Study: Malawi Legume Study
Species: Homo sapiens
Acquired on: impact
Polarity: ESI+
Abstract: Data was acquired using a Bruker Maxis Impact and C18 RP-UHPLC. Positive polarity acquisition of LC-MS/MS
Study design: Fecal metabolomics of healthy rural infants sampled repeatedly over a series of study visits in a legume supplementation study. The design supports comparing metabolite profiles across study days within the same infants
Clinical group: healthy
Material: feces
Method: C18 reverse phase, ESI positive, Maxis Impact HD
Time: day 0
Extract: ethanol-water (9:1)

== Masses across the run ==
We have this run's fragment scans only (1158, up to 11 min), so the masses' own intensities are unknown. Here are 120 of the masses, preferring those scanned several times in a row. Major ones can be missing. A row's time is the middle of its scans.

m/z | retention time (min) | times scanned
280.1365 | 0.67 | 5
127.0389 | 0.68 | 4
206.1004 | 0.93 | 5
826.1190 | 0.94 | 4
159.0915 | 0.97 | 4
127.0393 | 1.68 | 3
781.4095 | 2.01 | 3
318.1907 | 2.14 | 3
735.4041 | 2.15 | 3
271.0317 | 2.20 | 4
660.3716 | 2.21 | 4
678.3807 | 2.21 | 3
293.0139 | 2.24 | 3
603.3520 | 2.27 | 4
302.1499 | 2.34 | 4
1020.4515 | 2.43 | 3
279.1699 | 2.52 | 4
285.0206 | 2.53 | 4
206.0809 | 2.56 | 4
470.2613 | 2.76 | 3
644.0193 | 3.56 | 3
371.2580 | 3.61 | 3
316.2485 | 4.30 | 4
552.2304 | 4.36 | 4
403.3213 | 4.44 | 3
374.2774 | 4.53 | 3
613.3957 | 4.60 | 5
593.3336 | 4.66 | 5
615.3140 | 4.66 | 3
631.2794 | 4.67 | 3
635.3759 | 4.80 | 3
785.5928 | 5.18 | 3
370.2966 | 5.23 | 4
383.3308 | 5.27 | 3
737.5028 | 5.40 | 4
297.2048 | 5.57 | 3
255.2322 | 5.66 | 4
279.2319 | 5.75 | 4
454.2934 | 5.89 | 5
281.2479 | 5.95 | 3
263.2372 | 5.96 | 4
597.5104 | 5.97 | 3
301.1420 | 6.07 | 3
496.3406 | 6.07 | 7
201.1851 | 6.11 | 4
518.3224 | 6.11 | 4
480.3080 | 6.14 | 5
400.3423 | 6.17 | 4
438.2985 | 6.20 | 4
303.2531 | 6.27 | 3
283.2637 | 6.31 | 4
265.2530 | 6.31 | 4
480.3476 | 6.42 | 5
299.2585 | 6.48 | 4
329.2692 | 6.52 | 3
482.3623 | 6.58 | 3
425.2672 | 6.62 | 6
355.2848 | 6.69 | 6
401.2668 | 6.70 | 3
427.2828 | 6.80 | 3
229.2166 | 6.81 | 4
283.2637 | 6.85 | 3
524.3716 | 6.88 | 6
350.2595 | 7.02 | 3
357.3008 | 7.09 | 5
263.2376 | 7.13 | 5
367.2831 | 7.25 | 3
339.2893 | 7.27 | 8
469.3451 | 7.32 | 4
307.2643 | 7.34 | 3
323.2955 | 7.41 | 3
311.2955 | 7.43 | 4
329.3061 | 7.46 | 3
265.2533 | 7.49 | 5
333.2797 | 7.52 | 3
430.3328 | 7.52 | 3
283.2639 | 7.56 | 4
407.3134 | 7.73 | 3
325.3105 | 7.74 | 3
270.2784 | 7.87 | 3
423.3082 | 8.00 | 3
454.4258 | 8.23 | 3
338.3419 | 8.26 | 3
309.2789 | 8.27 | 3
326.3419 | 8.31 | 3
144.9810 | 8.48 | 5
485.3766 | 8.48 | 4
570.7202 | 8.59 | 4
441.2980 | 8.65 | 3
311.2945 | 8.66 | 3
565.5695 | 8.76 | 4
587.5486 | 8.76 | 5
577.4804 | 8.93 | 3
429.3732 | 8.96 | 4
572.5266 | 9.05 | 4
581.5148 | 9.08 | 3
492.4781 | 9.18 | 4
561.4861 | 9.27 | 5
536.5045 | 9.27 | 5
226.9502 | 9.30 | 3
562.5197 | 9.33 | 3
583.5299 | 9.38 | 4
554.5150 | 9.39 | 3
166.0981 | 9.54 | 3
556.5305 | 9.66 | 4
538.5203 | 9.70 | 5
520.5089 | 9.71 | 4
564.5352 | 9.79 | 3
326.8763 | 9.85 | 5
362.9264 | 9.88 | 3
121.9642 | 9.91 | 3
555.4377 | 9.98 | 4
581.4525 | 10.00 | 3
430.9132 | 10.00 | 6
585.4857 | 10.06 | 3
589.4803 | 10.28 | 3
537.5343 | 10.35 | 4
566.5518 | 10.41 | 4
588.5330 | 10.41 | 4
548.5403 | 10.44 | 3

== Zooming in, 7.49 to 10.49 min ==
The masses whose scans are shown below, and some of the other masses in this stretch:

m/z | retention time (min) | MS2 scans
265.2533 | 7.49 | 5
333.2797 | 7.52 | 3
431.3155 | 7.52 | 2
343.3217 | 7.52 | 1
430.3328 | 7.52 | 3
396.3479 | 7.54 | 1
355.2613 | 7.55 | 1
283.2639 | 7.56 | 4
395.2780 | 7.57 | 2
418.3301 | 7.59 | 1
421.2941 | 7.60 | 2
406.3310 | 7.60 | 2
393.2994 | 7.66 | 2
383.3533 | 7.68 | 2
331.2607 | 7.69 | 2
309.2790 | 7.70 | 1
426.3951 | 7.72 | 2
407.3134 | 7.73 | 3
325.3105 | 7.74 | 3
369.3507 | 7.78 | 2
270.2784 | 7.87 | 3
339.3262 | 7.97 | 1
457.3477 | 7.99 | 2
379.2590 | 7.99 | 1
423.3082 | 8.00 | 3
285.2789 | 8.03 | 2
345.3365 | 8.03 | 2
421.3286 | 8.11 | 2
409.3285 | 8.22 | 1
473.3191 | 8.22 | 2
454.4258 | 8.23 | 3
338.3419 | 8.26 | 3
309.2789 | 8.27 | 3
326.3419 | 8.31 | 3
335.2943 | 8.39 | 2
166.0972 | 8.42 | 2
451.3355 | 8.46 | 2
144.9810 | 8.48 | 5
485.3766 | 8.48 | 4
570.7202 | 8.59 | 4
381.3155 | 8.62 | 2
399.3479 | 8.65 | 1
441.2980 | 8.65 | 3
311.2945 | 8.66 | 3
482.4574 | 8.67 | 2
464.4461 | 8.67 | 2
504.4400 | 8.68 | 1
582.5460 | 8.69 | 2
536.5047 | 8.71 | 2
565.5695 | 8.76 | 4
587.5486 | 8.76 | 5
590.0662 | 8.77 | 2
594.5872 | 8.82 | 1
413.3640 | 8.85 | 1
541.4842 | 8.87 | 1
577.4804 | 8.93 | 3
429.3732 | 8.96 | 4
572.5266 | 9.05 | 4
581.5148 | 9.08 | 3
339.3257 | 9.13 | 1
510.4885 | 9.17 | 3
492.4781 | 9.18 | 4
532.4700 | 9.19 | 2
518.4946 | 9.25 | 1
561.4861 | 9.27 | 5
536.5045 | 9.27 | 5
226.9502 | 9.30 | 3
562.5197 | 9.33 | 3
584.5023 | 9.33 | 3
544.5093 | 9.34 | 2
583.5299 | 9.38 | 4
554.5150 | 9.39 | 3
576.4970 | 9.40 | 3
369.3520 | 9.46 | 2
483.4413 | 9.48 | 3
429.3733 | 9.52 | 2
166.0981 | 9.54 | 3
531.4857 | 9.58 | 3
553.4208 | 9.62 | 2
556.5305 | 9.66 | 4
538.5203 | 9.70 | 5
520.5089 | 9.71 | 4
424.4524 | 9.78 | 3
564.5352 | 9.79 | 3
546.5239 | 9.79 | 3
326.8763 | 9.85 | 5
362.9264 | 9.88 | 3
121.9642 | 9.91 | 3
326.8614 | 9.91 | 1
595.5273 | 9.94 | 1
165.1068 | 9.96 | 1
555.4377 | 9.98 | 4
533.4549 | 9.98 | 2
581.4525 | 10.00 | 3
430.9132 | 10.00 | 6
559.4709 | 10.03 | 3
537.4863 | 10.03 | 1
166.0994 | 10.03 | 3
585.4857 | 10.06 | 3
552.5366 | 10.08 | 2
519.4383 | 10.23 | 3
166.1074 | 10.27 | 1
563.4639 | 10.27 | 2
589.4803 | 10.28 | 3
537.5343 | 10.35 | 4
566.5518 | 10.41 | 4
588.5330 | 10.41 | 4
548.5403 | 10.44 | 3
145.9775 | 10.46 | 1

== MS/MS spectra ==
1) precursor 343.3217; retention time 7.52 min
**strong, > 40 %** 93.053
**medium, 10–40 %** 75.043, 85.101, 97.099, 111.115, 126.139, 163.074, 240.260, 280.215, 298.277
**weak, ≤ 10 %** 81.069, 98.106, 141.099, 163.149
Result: Tentative composition C21H43O3+. Much of the strong signal is not assigned to this ion.

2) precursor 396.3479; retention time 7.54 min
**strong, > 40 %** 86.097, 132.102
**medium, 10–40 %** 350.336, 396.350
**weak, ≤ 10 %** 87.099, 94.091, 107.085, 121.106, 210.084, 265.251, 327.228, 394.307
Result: A weak lead: FA 18:1 amide of leucine, C24H45NO3, [M+H]+. This scan alone may not settle the call. Confidence 0.69.
Fragment ions: 396.350 C24H46NO3+ precursor; 132.102 C6H14NO2+; 107.085 C8H11+; 86.097 C5H12N+

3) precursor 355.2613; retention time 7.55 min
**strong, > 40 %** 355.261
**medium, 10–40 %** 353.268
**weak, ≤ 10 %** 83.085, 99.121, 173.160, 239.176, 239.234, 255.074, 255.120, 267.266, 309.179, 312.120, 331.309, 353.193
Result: Ion formula C22H36NaO2+; adduct and structure open. Another ion of the same compound would help confirm this.

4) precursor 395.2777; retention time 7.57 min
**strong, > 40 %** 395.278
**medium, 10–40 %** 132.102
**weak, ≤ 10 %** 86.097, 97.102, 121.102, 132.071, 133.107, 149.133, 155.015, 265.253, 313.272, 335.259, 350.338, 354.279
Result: Low-mass fragments fit 149.133 C11H17+, 132.102 C6H14NO2+, 97.102 C7H13+, 86.097 C5H12N+. No formula scored well. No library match.

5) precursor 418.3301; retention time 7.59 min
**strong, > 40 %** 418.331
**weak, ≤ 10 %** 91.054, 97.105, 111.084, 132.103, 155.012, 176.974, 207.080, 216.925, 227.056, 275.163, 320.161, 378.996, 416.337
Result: Appears at about the same time as scan 2, and together they fit one molecule, C24H45NO3, as [M+H]+ there and [M+Na]+ here. Going by this scan only: Tentative composition C26H44NO3+. This scan alone may not settle the call.

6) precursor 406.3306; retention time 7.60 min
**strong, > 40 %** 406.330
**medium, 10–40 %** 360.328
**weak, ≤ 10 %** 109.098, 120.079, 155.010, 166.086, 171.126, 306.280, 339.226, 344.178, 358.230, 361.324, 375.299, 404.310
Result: Ion formula C25H44NO3+; adduct and structure open. This scan alone may not settle the call.

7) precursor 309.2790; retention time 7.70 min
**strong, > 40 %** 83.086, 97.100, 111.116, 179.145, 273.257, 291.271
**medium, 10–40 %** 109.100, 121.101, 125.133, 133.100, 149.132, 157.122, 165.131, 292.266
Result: Ion formula C20H37O2+; adduct and structure open. Possibly formed in the source.

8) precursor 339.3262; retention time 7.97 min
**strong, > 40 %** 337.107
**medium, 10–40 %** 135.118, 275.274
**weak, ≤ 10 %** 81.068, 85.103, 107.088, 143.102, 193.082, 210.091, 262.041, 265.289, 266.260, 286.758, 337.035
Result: Tentative composition C22H43O2+. Much of the strong signal is not assigned to this ion.

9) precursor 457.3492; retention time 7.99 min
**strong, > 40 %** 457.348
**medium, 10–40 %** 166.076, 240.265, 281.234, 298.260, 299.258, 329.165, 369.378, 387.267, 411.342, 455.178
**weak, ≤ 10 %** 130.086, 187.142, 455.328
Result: Precursor loses CH2O2 to 411.342. No formula scored well. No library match.

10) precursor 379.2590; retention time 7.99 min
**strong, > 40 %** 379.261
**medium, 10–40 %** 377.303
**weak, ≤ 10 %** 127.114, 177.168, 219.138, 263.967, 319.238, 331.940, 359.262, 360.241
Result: Tentative composition C24H36NaO2+. Another ion of the same compound would help confirm this.

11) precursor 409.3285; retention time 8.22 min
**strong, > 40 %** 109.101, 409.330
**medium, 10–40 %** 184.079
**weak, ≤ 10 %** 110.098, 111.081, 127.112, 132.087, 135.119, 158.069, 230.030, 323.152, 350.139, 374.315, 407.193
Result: Low-mass fragments fit 127.112 C8H15O+, 111.081 C7H11O+, 109.101 C8H13+. No formula scored well. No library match.

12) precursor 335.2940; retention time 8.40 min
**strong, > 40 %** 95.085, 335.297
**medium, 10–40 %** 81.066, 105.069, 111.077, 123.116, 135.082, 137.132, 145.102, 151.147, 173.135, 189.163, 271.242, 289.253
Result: Low-mass fragments fit 151.147 C11H19+, 137.132 C10H17+, 123.116 C9H15+, 95.085 C7H11+. Candidate ion formulas, none certain: C22H39O2+ 0.39. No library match.

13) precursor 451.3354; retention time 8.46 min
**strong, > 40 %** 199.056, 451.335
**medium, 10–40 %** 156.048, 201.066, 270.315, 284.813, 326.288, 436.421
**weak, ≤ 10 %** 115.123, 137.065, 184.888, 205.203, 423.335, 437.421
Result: Low-mass fragments fit 115.123 C6H15N2+. No formula scored well. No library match.

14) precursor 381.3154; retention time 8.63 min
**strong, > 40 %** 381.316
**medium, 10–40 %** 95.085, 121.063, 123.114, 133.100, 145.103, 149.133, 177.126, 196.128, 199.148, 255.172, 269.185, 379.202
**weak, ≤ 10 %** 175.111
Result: Tentative composition C27H41O+. This scan alone may not settle the call.

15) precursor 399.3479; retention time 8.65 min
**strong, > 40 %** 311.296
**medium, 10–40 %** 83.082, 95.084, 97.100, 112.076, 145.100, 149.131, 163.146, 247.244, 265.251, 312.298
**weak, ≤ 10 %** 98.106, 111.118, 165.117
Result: Tentative composition C24H47O4+.

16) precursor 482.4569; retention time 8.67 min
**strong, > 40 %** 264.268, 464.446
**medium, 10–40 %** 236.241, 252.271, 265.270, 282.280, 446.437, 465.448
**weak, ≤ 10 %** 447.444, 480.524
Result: Lipid: Cer 18:1;O2/12:0 (C30H59NO3, [M+H]+). Double-bond positions are not determined.
Fragment ions: 464.446 C30H58NO2+ (H2O lost); 446.437 C30H56NO+ (2 H2O lost); 282.280 C18H36NO+; 264.268 C18H34N+

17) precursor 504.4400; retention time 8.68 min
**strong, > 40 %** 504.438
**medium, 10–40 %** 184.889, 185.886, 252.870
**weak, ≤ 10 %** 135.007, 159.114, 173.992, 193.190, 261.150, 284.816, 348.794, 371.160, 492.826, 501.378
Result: Elutes with scan 16, and the two masses fit one molecule, C30H59NO3, as [M+H]+ there and [M+Na]+ here. So this ion is probably C30H59NNaO3+.

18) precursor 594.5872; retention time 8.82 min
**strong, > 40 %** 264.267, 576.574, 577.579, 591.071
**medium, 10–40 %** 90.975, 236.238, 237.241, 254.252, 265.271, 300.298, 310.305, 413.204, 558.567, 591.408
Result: Precursor loses H2O to 576.574, 2 H2O to 558.567. No formula scored well. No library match.

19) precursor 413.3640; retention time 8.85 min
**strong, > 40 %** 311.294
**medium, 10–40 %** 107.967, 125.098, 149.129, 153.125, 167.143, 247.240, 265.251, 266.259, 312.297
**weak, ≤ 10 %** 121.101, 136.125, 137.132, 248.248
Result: Tentative composition C25H49O4+. This scan alone may not settle the call. Confidence 0.78.
Fragment ions: 311.294 C20H39O2+ (C5H10O2 lost); 265.251 C18H33O+ (C7H16O3 lost); 167.143 C11H19O+; 137.132 C10H17+; 121.101 C9H13+

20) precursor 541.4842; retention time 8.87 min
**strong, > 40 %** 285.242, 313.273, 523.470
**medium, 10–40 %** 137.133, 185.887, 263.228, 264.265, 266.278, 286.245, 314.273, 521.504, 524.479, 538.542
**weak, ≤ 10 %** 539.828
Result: C33H65O5+; most likely C33H64O5 as [M+H]+. No structure assigned. Confidence 0.76. Class: Glycerolipids.
Fragment ions: 523.470 C33H63O4+ (H2O lost); 313.273 C19H37O3+; 285.242 C17H33O3+; 137.133 C10H17+

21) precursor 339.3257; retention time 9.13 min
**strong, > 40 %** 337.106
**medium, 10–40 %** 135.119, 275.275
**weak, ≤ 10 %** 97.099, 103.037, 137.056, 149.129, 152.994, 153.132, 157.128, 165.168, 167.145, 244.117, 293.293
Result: Tentative composition C22H43O2+. Much of the strong signal is not assigned to this ion.

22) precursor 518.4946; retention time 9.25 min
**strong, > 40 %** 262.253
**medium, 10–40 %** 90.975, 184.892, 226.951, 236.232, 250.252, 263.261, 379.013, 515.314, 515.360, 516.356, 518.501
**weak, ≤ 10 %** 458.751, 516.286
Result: C34H64NO2+; most likely C34H65NO3 as [M+H-H2O]+. No structure assigned. Confidence 0.76.
Fragment ions: 262.253 C18H32N+; 250.252 C17H32N+

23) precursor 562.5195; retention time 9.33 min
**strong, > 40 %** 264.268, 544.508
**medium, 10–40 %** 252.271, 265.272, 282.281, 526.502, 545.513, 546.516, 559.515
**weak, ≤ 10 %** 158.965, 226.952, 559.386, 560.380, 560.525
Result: ceramide; Cer 18:1;O2/18:2; C36H67NO3; [M+H]+.
Fragment ions: 544.508 C36H66NO2+ (H2O lost); 264.268 C18H34N+

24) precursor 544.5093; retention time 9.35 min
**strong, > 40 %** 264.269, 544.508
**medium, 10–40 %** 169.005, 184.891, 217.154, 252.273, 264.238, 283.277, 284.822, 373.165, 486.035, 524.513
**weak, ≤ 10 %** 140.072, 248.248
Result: Comes out with scan 23, and together they fit one molecule, C36H67NO3, as [M+H]+ there and [M+H-H2O]+ here. So this ion is probably C36H66NO2+.

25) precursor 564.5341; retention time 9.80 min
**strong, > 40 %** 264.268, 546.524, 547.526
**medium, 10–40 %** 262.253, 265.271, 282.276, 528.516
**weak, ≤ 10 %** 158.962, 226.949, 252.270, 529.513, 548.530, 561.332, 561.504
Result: Lipid: Cer 18:1;O2/18:1 (C36H69NO3, [M+H]+).
Fragment ions: 546.524 C36H68NO2+ (H2O lost); 264.268 C18H34N+; 262.253 C18H32N+

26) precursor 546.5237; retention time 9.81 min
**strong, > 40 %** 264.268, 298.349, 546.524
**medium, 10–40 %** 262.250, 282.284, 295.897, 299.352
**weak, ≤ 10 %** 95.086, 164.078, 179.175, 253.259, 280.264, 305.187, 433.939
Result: Appears at about the same time as scan 25, and together they fit one molecule, C36H69NO3, as [M+H]+ there and [M+H-H2O]+ here. So this ion is probably C36H68NO2+.

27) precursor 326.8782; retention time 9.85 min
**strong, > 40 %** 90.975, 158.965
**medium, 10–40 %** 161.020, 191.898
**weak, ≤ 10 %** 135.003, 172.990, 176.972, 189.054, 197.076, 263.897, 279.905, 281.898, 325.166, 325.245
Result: Reads as salt cluster ion (C2H4O4Cl2F3Na3K+). This scan alone may not settle the call. Confidence 0.93.

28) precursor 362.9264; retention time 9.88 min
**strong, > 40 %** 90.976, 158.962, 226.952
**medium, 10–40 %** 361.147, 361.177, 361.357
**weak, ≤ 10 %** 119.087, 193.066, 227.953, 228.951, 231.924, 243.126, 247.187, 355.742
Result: Likely salt cluster ion. Confidence 0.80.

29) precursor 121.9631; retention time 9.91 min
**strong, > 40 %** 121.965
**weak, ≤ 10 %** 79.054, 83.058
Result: Likely inorganic or metal-containing ion. This scan alone may not settle the call. Confidence 0.65.

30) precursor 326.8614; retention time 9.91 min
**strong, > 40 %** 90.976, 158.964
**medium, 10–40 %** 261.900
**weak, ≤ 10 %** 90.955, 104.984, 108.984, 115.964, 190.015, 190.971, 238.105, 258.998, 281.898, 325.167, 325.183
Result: Likely inorganic or metal-containing ion. Confidence 0.65.

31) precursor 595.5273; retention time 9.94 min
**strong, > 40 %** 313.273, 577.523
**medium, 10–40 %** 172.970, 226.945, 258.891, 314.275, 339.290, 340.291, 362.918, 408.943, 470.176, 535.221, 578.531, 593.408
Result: C37H71O5+; most likely C37H70O5 as [M+H]+. No structure assigned.

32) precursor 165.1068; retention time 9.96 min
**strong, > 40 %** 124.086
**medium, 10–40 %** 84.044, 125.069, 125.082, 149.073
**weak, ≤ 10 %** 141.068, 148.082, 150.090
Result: No formula scored well. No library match.

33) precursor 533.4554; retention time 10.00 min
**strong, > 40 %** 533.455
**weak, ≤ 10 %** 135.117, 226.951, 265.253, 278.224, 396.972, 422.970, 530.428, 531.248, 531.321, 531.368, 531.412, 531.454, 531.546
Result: Tentative composition C32H62NaO4+. Another ion of the same compound would help confirm this.

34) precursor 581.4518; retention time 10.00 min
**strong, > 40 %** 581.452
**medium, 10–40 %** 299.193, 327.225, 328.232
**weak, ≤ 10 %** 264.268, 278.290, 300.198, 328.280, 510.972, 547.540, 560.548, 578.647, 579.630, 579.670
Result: Tentative composition C36H62NaO4+. This scan alone may not settle the call.

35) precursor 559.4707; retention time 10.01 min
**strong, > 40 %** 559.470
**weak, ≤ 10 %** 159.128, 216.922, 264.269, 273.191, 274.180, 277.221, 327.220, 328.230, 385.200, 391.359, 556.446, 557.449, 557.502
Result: Tentative composition C36H63O4+. This scan alone may not settle the call.

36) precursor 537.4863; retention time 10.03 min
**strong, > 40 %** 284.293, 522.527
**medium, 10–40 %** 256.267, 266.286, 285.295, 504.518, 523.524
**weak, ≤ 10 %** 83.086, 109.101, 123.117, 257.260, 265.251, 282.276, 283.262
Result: Tentative composition C34H65O4+. This scan alone may not settle the call. Much of the strong signal is not assigned to this ion.

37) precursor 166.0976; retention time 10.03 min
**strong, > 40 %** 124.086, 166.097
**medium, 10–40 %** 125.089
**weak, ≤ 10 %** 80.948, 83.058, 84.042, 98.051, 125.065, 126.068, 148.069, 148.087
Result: C8H12N3O+; most likely C8H11N3O as [M+H]+. No structure assigned. This scan alone may not settle the call. Confidence 0.93.
Fragment ions: 166.097 C8H12N3O+ precursor; 148.087 C8H10N3+ (H2O lost); 124.086 C6H10N3+ (C2H2O lost)
Structure candidates for C8H11N3O [M+H]+, most likely first: 0.07 N-(2,5-dimethylpyrimidin-4-yl)acetamide, CC(=O)Nc1nc(C)ncc1C (in silico); 0.06 CC(=O)Nc1cnc(C)nc1C (in silico); 0.03 1-(4,6-dimethyl-1,3,5-triazin-2-yl)propan-2-one, CC(=O)Cc1nc(C)nc(C)n1; 0.84 something else

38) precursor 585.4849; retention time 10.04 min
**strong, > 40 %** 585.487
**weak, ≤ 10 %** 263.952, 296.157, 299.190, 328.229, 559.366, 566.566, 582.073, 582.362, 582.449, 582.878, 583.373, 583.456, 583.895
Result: Ion formula C36H66NaO4+; adduct and structure open. This scan alone may not settle the call.

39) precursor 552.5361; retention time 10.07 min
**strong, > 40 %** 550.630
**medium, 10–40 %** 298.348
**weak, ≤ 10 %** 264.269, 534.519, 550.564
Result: Tentative composition C35H70NO3+. Much of the strong signal is not assigned to this ion.

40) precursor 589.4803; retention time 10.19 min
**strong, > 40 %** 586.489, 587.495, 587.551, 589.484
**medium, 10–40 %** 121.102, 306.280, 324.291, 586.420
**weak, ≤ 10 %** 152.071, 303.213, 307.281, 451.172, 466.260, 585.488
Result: Low-mass fragments fit 121.102 C9H13+. No formula scored well. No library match.

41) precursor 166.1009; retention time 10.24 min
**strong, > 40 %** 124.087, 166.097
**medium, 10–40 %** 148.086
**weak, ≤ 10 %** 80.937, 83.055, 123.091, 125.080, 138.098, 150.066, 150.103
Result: No formula scored well. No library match.

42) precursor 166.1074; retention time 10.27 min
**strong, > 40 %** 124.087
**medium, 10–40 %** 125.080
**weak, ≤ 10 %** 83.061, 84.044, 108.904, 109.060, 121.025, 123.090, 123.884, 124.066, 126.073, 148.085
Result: Low-mass fragments fit 83.061 C4H7N2+. No formula scored well. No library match.

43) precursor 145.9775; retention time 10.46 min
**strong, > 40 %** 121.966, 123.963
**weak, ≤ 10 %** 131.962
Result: Likely inorganic or metal-containing ion. Confidence 0.80.

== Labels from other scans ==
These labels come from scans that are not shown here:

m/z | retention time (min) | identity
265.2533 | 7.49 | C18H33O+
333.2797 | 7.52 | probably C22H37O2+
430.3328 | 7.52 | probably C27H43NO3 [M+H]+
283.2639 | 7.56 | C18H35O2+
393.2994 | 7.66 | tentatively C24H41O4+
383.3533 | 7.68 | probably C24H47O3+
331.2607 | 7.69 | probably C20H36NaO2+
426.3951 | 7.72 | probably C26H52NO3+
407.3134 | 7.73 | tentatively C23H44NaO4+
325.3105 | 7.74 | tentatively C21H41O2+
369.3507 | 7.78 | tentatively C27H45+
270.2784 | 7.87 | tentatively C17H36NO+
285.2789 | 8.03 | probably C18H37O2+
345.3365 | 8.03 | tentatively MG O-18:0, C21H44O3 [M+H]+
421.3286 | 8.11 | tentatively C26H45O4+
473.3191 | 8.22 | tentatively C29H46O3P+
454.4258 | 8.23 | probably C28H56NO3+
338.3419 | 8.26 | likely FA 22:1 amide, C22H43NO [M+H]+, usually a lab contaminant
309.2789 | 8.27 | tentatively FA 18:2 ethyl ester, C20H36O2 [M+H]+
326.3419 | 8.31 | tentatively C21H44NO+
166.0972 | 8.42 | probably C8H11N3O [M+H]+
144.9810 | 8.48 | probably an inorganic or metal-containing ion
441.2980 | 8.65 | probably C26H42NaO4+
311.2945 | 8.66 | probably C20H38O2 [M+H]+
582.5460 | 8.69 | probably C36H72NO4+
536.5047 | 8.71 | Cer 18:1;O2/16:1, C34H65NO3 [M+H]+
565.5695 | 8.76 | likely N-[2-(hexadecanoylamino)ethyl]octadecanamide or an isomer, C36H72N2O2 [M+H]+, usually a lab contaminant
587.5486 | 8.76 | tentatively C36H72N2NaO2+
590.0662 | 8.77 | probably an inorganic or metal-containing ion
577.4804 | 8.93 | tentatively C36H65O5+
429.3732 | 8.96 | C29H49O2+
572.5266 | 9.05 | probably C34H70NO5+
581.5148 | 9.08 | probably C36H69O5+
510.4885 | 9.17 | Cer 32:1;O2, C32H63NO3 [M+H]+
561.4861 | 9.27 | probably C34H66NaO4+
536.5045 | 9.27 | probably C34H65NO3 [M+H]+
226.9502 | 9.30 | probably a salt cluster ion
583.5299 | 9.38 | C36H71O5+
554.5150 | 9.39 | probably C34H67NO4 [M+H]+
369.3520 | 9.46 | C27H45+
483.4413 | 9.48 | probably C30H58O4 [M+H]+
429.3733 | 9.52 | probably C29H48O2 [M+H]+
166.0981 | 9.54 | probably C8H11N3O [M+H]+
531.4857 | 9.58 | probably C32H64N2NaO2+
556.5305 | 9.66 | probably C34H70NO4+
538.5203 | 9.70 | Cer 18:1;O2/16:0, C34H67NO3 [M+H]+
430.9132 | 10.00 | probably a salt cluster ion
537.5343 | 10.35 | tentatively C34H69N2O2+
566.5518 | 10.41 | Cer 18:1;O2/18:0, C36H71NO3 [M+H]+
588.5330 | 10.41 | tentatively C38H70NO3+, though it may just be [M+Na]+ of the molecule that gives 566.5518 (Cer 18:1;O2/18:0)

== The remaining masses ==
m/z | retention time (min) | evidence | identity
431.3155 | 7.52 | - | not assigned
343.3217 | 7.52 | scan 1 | tentatively C21H43O3+ (the spectrum may be mixed)
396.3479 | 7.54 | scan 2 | tentatively FA 18:1 amide of leucine, C24H45NO3 [M+H]+
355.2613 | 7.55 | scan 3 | probably C22H36NaO2+
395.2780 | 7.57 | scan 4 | not assigned
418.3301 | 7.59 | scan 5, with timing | tentatively C26H44NO3+, though it may just be [M+Na]+ of the molecule that gives 396.3479 (tentatively FA 18:1 amide of leucine)
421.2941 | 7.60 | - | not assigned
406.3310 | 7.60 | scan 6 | probably C25H44NO3+
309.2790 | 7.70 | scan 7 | probably C20H37O2+
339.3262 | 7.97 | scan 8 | tentatively C22H43O2+ (the spectrum may be mixed)
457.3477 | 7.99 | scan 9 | not assigned
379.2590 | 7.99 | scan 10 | tentatively C24H36NaO2+
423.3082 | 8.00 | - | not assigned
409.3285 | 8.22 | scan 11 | not assigned
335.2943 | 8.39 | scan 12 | not assigned
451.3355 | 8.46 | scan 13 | not assigned
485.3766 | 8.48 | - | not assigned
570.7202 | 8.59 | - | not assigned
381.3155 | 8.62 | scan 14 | tentatively C27H41O+
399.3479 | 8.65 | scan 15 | tentatively C24H47O4+
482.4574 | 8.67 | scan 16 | Cer 18:1;O2/12:0, C30H59NO3 [M+H]+
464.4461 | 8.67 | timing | probably [M+H-H2O]+ of the molecule that gives 482.4574 (Cer 18:1;O2/12:0)
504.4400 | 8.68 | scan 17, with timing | probably [M+Na]+ of the molecule that gives 482.4574 (Cer 18:1;O2/12:0)
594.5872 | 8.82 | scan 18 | not assigned
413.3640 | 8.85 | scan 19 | tentatively C25H49O4+
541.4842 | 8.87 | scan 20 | probably C33H64O5 [M+H]+
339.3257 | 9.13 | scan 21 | tentatively C22H43O2+ (the spectrum may be mixed)
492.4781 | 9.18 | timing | probably [M+H-H2O]+ of the molecule that gives 510.4885 (Cer 32:1;O2)
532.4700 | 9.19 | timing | probably [M+Na]+ of the molecule that gives 510.4885 (Cer 32:1;O2)
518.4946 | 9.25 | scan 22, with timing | probably [M+H-H2O]+ of the molecule that gives 536.5045 (C34H65NO3)
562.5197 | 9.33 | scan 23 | Cer 18:1;O2/18:2, C36H67NO3 [M+H]+
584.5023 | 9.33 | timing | probably [M+Na]+ of the molecule that gives 562.5197 (Cer 18:1;O2/18:2)
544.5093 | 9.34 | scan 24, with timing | probably [M+H-H2O]+ of the molecule that gives 562.5197 (Cer 18:1;O2/18:2)
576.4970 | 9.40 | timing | probably [M+Na]+ of the molecule that gives 554.5150 (C34H67NO4)
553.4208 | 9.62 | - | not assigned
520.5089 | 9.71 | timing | probably [M+H-H2O]+ of the molecule that gives 538.5203 (Cer 18:1;O2/16:0)
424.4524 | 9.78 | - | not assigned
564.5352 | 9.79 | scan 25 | Cer 18:1;O2/18:1, C36H69NO3 [M+H]+
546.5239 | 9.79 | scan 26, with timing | probably [M+H-H2O]+ of the molecule that gives 564.5352 (Cer 18:1;O2/18:1)
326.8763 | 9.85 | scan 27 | probably a salt cluster ion
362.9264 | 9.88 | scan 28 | probably a salt cluster ion
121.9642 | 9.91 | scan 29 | probably an inorganic or metal-containing ion
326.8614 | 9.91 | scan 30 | probably an inorganic or metal-containing ion
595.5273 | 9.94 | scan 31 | probably C37H70O5 [M+H]+
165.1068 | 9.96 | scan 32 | not assigned
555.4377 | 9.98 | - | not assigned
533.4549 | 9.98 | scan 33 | tentatively C32H62NaO4+
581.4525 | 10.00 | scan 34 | tentatively C36H62NaO4+
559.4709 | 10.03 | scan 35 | tentatively C36H63O4+
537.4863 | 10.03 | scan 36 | tentatively C34H65O4+ (the spectrum may be mixed)
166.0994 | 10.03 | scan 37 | probably C8H11N3O [M+H]+
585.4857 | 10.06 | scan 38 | probably C36H66NaO4+
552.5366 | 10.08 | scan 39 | tentatively C35H70NO3+ (the spectrum may be mixed)
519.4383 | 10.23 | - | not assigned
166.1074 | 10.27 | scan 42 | not assigned
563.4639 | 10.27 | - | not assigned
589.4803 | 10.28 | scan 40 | not assigned
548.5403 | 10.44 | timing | probably [M+H-H2O]+ of the molecule that gives 566.5518 (Cer 18:1;O2/18:0)
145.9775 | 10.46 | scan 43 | probably an inorganic or metal-containing ion

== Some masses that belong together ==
- At 8.67 min, 3 masses probably come from one molecule, Cer 18:1;O2/12:0 (C30H59NO3): 482.4574 [M+H]+, 504.4400 [M+Na]+ and 464.4461 [M+H-H2O]+.
- At 9.17 min, 3 masses probably come from one molecule, Cer 32:1;O2 (C32H63NO3): 510.4885 [M+H]+, 532.4700 [M+Na]+ and 492.4781 [M+H-H2O]+.
- At 9.27 min, 2 masses probably come from one molecule, C34H65NO3: 536.5045 [M+H]+ and 518.4946 [M+H-H2O]+.
- At 9.33 min, 3 masses probably come from one molecule, Cer 18:1;O2/18:2 (C36H67NO3): 562.5197 [M+H]+, 584.5023 [M+Na]+ and 544.5093 [M+H-H2O]+.
- At 9.39 min, 2 masses probably come from one molecule, C34H67NO4: 554.5150 [M+H]+ and 576.4970 [M+Na]+.
- At 9.70 min, 2 masses probably come from one molecule, Cer 18:1;O2/16:0 (C34H67NO3): 538.5203 [M+H]+ and 520.5089 [M+H-H2O]+.
- At 9.79 min, 2 masses probably come from one molecule, Cer 18:1;O2/18:1 (C36H69NO3): 564.5352 [M+H]+ and 546.5239 [M+H-H2O]+.
- At 10.41 min, 2 masses probably come from one molecule, Cer 18:1;O2/18:0 (C36H71NO3): 566.5518 [M+H]+ and 548.5403 [M+H-H2O]+.